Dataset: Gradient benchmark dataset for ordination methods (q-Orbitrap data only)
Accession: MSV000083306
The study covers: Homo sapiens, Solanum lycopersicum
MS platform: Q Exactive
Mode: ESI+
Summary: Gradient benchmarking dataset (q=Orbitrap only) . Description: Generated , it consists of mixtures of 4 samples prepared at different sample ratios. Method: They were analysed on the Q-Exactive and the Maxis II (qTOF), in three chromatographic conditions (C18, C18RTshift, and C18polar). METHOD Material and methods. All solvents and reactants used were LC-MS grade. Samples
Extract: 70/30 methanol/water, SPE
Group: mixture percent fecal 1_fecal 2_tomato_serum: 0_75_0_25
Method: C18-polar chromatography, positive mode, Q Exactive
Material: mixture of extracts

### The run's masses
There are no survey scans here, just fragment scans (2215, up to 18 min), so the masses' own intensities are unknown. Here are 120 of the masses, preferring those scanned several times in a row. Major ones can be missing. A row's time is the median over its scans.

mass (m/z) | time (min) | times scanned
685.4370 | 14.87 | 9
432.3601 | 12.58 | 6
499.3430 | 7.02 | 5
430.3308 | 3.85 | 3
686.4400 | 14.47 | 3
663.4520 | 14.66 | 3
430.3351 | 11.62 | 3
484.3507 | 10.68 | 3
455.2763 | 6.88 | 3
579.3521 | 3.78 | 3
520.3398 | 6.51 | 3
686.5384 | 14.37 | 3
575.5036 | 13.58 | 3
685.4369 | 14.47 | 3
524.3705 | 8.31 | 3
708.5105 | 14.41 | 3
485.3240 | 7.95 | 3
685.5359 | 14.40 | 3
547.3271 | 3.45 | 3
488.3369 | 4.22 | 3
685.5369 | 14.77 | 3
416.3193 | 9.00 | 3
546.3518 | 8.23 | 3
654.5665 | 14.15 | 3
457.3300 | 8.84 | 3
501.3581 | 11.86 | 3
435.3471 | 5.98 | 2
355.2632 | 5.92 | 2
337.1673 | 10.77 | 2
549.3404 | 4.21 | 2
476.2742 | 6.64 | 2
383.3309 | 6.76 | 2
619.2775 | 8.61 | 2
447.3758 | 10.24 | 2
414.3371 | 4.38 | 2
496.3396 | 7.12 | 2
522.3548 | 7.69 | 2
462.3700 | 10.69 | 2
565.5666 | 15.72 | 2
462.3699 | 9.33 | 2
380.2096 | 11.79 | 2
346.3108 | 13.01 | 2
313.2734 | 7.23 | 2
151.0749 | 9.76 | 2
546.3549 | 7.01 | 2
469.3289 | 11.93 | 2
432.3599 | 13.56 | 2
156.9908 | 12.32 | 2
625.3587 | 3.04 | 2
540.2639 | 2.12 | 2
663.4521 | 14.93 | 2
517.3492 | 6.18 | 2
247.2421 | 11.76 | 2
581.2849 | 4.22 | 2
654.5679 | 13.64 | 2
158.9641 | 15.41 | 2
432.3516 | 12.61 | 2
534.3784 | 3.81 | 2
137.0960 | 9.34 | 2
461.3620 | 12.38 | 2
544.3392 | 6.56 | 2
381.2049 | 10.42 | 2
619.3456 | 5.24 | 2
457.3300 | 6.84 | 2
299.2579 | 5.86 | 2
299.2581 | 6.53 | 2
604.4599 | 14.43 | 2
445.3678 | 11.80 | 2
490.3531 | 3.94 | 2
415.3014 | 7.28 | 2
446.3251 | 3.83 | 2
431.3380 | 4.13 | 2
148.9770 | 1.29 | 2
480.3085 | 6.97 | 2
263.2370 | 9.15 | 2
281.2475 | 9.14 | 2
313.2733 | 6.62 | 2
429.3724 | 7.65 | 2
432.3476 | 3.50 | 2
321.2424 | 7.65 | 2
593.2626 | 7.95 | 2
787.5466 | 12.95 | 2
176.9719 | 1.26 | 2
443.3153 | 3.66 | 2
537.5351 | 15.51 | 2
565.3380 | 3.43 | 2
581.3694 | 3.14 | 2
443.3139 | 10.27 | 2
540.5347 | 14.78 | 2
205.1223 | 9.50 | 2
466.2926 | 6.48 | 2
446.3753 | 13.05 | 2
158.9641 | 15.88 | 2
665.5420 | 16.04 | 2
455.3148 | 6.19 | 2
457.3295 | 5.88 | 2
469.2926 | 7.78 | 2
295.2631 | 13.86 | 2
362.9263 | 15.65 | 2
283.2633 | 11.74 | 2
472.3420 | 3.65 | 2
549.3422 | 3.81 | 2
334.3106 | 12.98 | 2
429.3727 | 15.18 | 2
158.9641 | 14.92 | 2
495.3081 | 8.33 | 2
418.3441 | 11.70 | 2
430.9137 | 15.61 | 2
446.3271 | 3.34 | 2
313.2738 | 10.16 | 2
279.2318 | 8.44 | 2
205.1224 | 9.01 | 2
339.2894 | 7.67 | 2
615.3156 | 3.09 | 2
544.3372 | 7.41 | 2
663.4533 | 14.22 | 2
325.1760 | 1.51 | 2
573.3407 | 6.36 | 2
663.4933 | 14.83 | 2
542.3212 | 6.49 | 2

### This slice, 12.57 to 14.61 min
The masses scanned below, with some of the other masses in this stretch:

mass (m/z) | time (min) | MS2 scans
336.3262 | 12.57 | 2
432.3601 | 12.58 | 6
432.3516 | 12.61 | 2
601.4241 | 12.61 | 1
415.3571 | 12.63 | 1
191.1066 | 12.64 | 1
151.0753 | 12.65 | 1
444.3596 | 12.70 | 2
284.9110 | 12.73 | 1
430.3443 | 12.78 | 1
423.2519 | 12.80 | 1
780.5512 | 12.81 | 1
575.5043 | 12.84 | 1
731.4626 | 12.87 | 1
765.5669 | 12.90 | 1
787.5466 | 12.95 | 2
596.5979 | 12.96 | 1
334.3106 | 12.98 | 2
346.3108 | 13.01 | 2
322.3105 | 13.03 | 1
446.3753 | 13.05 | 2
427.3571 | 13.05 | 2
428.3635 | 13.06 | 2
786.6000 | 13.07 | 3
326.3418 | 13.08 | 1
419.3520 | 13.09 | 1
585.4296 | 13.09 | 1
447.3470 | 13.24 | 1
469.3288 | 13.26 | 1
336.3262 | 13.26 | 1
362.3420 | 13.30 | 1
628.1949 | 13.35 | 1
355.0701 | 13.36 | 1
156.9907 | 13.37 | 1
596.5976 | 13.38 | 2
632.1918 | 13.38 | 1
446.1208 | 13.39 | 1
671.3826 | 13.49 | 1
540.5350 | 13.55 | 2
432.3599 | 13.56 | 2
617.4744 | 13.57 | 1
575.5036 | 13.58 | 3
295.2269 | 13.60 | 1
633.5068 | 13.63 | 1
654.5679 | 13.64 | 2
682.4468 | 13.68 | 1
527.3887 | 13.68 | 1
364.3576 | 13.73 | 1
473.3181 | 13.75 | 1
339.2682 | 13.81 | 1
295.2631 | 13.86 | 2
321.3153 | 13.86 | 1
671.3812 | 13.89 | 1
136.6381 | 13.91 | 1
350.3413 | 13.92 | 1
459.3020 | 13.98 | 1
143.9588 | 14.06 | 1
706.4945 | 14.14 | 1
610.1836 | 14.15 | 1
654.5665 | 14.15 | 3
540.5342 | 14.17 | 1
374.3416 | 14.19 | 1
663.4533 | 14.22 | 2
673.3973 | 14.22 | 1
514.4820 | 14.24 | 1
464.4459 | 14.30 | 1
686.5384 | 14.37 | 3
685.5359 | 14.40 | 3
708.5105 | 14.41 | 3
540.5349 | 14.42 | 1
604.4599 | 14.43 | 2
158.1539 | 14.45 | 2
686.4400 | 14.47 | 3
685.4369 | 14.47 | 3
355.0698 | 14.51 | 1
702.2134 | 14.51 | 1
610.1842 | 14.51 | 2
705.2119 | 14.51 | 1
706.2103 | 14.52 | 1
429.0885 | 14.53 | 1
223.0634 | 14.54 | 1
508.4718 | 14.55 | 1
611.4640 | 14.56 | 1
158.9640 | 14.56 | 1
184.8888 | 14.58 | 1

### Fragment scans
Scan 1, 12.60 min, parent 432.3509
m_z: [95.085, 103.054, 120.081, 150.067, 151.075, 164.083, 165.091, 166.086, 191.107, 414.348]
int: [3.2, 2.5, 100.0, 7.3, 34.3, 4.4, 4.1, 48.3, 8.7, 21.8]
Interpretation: Candidate ion formulas, none certain: C24H50NO3S+, score 0.51. The first would be C24H49NO3S as [M+H]+. Assuming C24H50NO3S+: assigned product ions: 165.091 C10H13O2+, 151.075 C9H11O2+, 120.081 C8H10N+. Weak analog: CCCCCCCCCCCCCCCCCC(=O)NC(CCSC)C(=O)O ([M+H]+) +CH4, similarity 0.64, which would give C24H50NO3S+.

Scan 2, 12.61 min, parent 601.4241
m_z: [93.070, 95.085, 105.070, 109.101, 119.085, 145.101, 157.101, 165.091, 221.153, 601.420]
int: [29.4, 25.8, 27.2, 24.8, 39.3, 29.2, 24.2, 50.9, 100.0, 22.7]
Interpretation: Composition C40H57O4+; not identified further.
Fragment ions:
93.070 C7H9+
95.085 C7H11+
105.070 C8H9+
109.101 C8H13+
119.085 C9H11+
145.101 C11H13+
157.101 C12H13+
165.091 C10H13O2+
221.153 C14H21O2+
601.420 precursor

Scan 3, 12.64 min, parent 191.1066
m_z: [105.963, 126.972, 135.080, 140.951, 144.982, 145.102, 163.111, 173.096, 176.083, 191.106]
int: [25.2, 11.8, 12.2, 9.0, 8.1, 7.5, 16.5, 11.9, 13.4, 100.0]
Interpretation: Composition C12H15O2+; not identified further.

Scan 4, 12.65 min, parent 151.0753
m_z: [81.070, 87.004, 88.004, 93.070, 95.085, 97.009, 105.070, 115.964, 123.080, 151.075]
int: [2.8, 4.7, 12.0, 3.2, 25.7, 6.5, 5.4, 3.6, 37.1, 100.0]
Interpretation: Composition C9H11O2+; not identified further.
Fragment ions:
81.070 C6H9+
93.070 C7H9+
95.085 C7H11+
105.070 C8H9+
123.080 C8H11O+
151.075 precursor

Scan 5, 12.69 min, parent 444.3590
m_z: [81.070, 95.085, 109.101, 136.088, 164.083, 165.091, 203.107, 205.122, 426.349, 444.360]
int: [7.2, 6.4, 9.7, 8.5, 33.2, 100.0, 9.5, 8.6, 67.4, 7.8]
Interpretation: Ion C27H46N3O2+; neutral C27H45N3O2, RDBE 7; structure open.
Fragment ions:
81.070 C6H9+
95.085 C7H11+
109.101 C8H13+
164.083 C10H12O2+•
165.091 C10H13O2+
203.107 C13H15O2+
205.122 C13H17O2+
426.349 C27H44N3O+
444.360 precursor

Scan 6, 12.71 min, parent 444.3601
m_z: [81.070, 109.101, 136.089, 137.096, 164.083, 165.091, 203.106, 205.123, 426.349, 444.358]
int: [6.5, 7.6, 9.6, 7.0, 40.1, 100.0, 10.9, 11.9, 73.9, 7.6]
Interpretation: Losses from the precursor: H2O to 426.349. Small ions: 137.096 C9H13O+, 109.101 C8H13+, 81.070 C6H9+. Candidate ion formulas, none certain: C25H51NO3P+, score 0.40; C27H46N3O2+, score 0.14.

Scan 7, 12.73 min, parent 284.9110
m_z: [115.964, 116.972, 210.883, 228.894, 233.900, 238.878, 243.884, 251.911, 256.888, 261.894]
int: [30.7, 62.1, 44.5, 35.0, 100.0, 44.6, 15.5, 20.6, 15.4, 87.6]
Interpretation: Reads as inorganic or metal-containing ion.

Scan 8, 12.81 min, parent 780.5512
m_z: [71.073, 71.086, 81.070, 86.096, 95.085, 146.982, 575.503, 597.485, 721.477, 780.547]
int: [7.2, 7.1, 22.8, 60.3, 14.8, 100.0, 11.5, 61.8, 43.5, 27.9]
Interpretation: C42H80NNaO8P+; most likely C42H80NO8P as [M+Na]+. No structure assigned. Likely class: Glycerophospholipids.
Fragment ions:
71.086 C5H11+
81.070 C6H9+
86.096 C5H12N+
95.085 C7H11+
146.982 C2H5NaO4P+
575.503 C37H67O4+
721.477 C39H71NaO8P+
780.547 precursor

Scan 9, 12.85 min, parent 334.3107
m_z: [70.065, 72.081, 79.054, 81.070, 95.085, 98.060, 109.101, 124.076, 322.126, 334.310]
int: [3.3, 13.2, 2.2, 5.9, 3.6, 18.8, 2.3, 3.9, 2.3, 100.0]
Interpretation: Composition C22H40NO+; not identified further. Likely class: Pyrrolidines.
Fragment ions:
70.065 C4H8N+
72.081 C4H10N+
79.054 C6H7+
81.070 C6H9+
95.085 C7H11+
98.060 C5H8NO+
109.101 C8H13+
124.076 C7H10NO+
334.310 precursor

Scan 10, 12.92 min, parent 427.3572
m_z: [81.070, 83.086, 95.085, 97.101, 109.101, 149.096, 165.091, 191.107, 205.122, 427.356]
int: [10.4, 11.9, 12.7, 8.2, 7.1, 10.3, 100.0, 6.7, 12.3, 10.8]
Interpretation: Tentatively CC(C)=CCCC(C)=CCCC(C)CCCC1(C)CCc2c(C)c(O)c(C)c(C)c2O1 or a related isomer (C29H46O2, [M+H]+).
Fragment ions:
81.070 C6H9+
83.086 C6H11+
95.085 C7H11+
97.101 C7H13+
109.101 C8H13+
149.096 C10H13O+
165.091 C10H13O2+
191.107 C12H15O2+
205.122 C13H17O2+
427.356 precursor
Structure candidates for C29H46O2 [M+H]+, most likely first:
CC(C)=CCCC(C)=CCCC(C)CCCC1(C)CCc2c(C)c(O)c(C)c(C)c2O1 (0.17)
none of these (0.83)

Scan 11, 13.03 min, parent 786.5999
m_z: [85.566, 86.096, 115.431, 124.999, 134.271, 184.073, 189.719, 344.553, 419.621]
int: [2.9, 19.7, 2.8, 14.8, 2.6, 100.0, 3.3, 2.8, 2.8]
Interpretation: Composition C44H85NO8P+; not identified further. Likely class: Glycerophospholipids.
Fragment ions:
86.096 C5H12N+
124.999 C2H6O4P+
184.073 C5H15NO4P+

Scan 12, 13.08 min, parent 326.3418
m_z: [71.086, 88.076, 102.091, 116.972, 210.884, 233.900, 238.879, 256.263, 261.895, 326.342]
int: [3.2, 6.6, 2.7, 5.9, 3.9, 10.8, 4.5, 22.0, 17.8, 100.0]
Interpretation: Best ion formula, uncertain: C21H44NO+.

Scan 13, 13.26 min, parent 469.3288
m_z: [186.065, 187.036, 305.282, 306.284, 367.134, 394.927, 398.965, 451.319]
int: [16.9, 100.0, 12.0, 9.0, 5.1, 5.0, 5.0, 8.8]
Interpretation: Best ion formula, uncertain: C28H46NaO4+.
Fragment ions:
186.065 C10H11NaO2+•
187.036 C9H8NaO3+
305.282 C19H38NaO+
451.319 C28H44NaO3+

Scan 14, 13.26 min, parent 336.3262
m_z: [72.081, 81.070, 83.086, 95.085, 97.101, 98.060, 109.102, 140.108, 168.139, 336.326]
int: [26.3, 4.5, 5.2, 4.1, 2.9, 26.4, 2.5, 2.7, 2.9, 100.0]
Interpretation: C22H42NO+; most likely C22H41NO as [M+H]+. No structure assigned. Likely class: Pyrrolidines.
Fragment ions:
72.081 C4H10N+
81.070 C6H9+
83.086 C6H11+
95.085 C7H11+
97.101 C7H13+
98.060 C5H8NO+
109.102 C8H13+
140.108 C8H14NO+
168.139 C10H18NO+
336.326 precursor

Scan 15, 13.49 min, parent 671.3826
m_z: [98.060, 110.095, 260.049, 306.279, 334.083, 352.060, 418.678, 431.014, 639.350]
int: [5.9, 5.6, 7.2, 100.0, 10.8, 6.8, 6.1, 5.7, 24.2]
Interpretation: Best ion formula, uncertain: C38H56ClN2O6+. A better scan would help confirm this.
Fragment ions:
98.060 C5H8NO+
306.279 C20H36NO+
334.083 C17H17ClNO4+
Structure candidates for C38H55ClN2O6 [M+H]+, most likely first:
CCCCCCCCC=CCCCCCCCC(=O)NCCOCc1nc(C)c(C(=O)OC)c(-c2ccccc2Cl)c1C(=O)OCC (in silico) (0.13)
none of these (0.87)

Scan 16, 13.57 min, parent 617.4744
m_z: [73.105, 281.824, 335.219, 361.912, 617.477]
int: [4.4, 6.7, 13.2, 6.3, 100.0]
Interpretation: Best ion formula, uncertain: C36H66NaO6+. Another ion of the same compound would help confirm this.

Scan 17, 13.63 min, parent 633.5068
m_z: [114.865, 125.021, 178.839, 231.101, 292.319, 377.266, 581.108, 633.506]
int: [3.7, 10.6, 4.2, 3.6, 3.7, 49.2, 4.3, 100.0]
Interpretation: Best ion formula, uncertain: C37H70NaO6+. Another ion of the same compound would help confirm this.
Fragment ions:
125.021 C4H6NaO3+
377.266 C21H38NaO4+
633.506 precursor

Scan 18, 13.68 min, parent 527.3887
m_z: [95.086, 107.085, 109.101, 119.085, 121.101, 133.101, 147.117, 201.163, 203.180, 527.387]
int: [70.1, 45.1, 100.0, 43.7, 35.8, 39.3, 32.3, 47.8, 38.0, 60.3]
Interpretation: Candidate ion formulas, none certain: C37H51O2+, score 0.86; C29H55N2O4S+, score 0.13. Assuming C37H51O2+: fragments: 203.180 C15H23+, 201.163 C15H21+, 147.117 C11H15+, 133.101 C10H13+, 121.101 C9H13+, 119.085 C9H11+, 109.101 C8H13+, 107.085 C8H11+, 95.086 C7H11+.

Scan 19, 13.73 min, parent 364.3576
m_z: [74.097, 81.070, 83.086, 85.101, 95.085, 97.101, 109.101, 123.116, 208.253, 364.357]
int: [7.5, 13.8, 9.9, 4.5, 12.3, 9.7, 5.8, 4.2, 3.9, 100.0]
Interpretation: Probably FA 20:2 amide of isobutylamine, C24H45NO, as [M+H]+.
Fragment ions:
74.097 C4H12N+
81.070 C6H9+
83.086 C6H11+
85.101 C6H13+
95.085 C7H11+
97.101 C7H13+
109.101 C8H13+
123.116 C9H15+
364.357 precursor

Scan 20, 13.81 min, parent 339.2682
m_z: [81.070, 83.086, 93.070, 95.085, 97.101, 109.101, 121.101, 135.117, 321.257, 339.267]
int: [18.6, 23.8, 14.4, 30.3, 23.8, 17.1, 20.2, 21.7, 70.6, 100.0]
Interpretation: Best ion formula, uncertain: C24H35O+.
Fragment ions:
81.070 C6H9+
83.086 C6H11+
93.070 C7H9+
95.085 C7H11+
97.101 C7H13+
109.101 C8H13+
121.101 C9H13+
135.117 C10H15+
321.257 C24H33+
339.267 precursor

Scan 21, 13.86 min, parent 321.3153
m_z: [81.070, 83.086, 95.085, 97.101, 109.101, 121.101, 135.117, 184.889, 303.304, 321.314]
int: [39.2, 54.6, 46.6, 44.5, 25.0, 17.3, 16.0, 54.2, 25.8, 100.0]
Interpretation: C22H41O+; most likely C22H42O2 as [M+H-H2O]+. No structure assigned. Likely class: Fatty Acyls.
Fragment ions:
81.070 C6H9+
83.086 C6H11+
95.085 C7H11+
97.101 C7H13+
109.101 C8H13+
121.101 C9H13+
135.117 C10H15+
303.304 C22H39+
321.314 precursor

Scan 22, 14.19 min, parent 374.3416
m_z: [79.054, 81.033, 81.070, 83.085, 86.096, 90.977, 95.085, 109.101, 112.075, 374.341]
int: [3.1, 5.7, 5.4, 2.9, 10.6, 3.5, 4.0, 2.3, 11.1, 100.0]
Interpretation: C25H44NO+; most likely C25H43NO as [M+H]+. No structure assigned. Likely class: Piperidines.
Fragment ions:
79.054 C6H7+
81.033 C5H5O+
81.070 C6H9+
83.085 C6H11+
86.096 C5H12N+
95.085 C7H11+
109.101 C8H13+
112.075 C6H10NO+
374.341 precursor

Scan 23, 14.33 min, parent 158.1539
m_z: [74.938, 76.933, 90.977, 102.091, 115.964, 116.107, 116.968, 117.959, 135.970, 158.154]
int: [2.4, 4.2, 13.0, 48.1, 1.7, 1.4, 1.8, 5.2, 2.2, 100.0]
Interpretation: C9H20NO+; most likely C9H19NO as [M+H]+. No structure assigned.
Fragment ions:
102.091 C5H12NO+
158.154 precursor

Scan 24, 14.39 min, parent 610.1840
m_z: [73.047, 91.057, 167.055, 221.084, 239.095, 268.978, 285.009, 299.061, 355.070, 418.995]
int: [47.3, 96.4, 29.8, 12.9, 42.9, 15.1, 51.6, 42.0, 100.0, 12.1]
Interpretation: Reads as siloxane background ion.

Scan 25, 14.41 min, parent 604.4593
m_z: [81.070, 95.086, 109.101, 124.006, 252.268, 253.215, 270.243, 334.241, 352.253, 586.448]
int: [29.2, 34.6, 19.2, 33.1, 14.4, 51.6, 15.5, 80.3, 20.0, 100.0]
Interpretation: C33H66NO6S+; most likely C33H65NO6S as [M+H]+. No structure assigned. Likely class: Fatty Acyls.
Fragment ions:
81.070 C6H9+
95.086 C7H11+
109.101 C8H13+
124.006 C2H6NO3S+
252.268 C17H34N+
253.215 C16H29O2+
270.243 C16H32NO2+
334.241 C17H36NO3S+
352.253 C17H38NO4S+
586.448 C33H64NO5S+

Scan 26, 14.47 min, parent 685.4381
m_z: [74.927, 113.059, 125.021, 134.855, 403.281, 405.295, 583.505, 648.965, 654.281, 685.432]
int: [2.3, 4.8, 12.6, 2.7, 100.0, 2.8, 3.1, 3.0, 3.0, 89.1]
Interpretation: Best ion formula, uncertain: C42H63NaO4P+. Another ion of the same compound would help confirm this.

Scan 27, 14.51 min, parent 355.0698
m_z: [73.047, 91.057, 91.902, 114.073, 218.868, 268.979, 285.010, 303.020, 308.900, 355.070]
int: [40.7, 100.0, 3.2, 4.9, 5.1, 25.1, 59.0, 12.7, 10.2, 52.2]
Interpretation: Reads as siloxane background ion.

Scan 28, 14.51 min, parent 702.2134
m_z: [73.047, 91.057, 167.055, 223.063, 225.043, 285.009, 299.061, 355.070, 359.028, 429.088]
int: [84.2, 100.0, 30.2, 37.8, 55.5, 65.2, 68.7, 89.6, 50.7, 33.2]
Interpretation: Reads as siloxane background ion.

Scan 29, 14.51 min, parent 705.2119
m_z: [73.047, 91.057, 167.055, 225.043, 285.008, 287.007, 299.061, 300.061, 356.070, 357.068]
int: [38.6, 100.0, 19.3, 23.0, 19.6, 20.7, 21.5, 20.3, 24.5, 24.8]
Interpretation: No annotation.

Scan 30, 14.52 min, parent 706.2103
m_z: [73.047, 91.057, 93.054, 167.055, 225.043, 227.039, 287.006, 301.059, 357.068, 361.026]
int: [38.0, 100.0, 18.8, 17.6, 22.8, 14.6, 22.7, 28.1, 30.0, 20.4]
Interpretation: Small ions: 93.054 C3H9O3+.

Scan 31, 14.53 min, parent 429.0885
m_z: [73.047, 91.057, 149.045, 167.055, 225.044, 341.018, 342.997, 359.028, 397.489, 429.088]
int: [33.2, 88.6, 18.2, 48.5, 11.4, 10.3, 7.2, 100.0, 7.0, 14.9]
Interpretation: Reads as siloxane background ion.

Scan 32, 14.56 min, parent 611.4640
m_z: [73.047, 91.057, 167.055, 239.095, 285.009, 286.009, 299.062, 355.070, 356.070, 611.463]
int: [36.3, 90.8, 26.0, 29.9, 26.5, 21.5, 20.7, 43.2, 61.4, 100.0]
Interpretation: Composition C37H64NaO5+; not identified further. Another ion of the same compound would help confirm this. Much of the strong signal is not assigned to this ion.

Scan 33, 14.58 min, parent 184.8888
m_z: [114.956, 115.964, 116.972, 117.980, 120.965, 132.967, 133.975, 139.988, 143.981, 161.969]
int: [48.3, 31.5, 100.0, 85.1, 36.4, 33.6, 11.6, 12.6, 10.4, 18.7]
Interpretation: Reads as inorganic or metal-containing ion.

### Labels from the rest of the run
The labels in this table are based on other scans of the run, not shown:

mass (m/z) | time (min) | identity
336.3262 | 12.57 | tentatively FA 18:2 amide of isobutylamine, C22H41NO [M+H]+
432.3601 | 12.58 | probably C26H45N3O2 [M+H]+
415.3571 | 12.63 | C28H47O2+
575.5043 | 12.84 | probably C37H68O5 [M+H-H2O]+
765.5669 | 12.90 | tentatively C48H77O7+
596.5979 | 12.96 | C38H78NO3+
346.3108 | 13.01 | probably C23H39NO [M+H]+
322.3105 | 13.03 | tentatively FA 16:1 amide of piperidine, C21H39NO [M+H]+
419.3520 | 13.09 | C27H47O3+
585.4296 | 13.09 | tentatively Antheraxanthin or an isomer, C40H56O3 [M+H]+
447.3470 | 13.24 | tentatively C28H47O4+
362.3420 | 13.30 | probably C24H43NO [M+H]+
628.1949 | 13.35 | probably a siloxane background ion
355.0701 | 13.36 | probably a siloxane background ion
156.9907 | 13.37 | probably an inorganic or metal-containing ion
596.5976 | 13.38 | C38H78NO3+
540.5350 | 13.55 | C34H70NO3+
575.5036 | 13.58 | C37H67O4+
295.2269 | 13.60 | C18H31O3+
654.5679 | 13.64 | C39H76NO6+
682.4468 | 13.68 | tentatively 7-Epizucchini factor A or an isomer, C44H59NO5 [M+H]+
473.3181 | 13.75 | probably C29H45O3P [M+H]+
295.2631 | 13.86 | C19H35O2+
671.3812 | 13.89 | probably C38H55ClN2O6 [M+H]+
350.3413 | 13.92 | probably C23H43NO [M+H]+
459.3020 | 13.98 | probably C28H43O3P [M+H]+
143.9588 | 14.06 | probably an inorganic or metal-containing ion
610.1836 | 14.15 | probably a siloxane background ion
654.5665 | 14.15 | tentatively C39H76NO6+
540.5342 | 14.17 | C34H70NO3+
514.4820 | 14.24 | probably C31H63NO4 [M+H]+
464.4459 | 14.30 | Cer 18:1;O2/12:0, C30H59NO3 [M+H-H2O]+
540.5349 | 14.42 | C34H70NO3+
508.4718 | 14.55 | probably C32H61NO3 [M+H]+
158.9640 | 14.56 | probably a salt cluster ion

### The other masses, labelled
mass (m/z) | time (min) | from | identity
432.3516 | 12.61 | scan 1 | unknown
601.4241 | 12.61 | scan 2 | C40H57O4+
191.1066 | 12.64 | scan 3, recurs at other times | probably C12H15O2+ (perhaps background, or a peak's tail)
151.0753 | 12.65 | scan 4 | C9H11O2+
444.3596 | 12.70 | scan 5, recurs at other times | C27H46N3O2+ (perhaps background, or a peak's tail)
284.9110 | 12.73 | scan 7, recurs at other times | probably an inorganic or metal-containing ion (perhaps background, or a peak's tail)
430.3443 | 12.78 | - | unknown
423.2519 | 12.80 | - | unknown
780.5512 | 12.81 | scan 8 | probably C42H80NO8P [M+Na]+
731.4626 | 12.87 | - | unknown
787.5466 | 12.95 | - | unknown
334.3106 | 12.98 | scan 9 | C22H40NO+
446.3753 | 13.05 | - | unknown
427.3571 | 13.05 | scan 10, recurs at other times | tentatively CC(C)=CCCC(C)=CCCC(C)CCCC1(C)CCc2c(C)c(O)c(C)c(C)c2O1 or an isomer, C29H46O2 [M+H]+ (perhaps background, or a peak's tail)
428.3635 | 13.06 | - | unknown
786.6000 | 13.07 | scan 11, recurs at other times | C44H85NO8P+ (perhaps background, or a peak's tail)
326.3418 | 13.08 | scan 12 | tentatively C21H44NO+
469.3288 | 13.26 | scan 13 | tentatively C28H46NaO4+
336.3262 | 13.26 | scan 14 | probably C22H41NO [M+H]+
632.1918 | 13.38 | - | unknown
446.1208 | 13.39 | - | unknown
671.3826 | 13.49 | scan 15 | tentatively C38H56ClN2O6+
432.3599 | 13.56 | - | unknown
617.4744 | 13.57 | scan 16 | tentatively C36H66NaO6+
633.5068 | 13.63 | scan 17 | tentatively C37H70NaO6+
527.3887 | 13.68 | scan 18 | unknown
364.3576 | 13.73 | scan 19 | likely FA 20:2 amide of isobutylamine, C24H45NO [M+H]+
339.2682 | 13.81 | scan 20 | tentatively C24H35O+
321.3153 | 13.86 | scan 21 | probably C22H42O2 [M+H-H2O]+
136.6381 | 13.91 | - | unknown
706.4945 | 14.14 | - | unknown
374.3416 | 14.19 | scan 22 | probably C25H43NO [M+H]+
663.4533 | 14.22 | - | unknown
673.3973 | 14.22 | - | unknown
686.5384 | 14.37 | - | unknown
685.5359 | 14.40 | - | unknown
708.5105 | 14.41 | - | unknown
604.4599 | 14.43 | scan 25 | probably C33H65NO6S [M+H]+
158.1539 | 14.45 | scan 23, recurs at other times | probably C9H19NO [M+H]+ (perhaps background, or a peak's tail)
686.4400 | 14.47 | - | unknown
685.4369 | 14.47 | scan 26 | tentatively C42H63NaO4P+
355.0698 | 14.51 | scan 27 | probably a siloxane background ion
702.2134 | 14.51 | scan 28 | probably a siloxane background ion
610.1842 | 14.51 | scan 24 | probably a siloxane background ion
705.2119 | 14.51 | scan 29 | unknown
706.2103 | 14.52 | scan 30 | unknown
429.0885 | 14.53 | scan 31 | probably a siloxane background ion
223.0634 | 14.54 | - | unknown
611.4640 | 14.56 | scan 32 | probably C37H64NaO5+ (the spectrum may be mixed)
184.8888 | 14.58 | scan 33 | probably an inorganic or metal-containing ion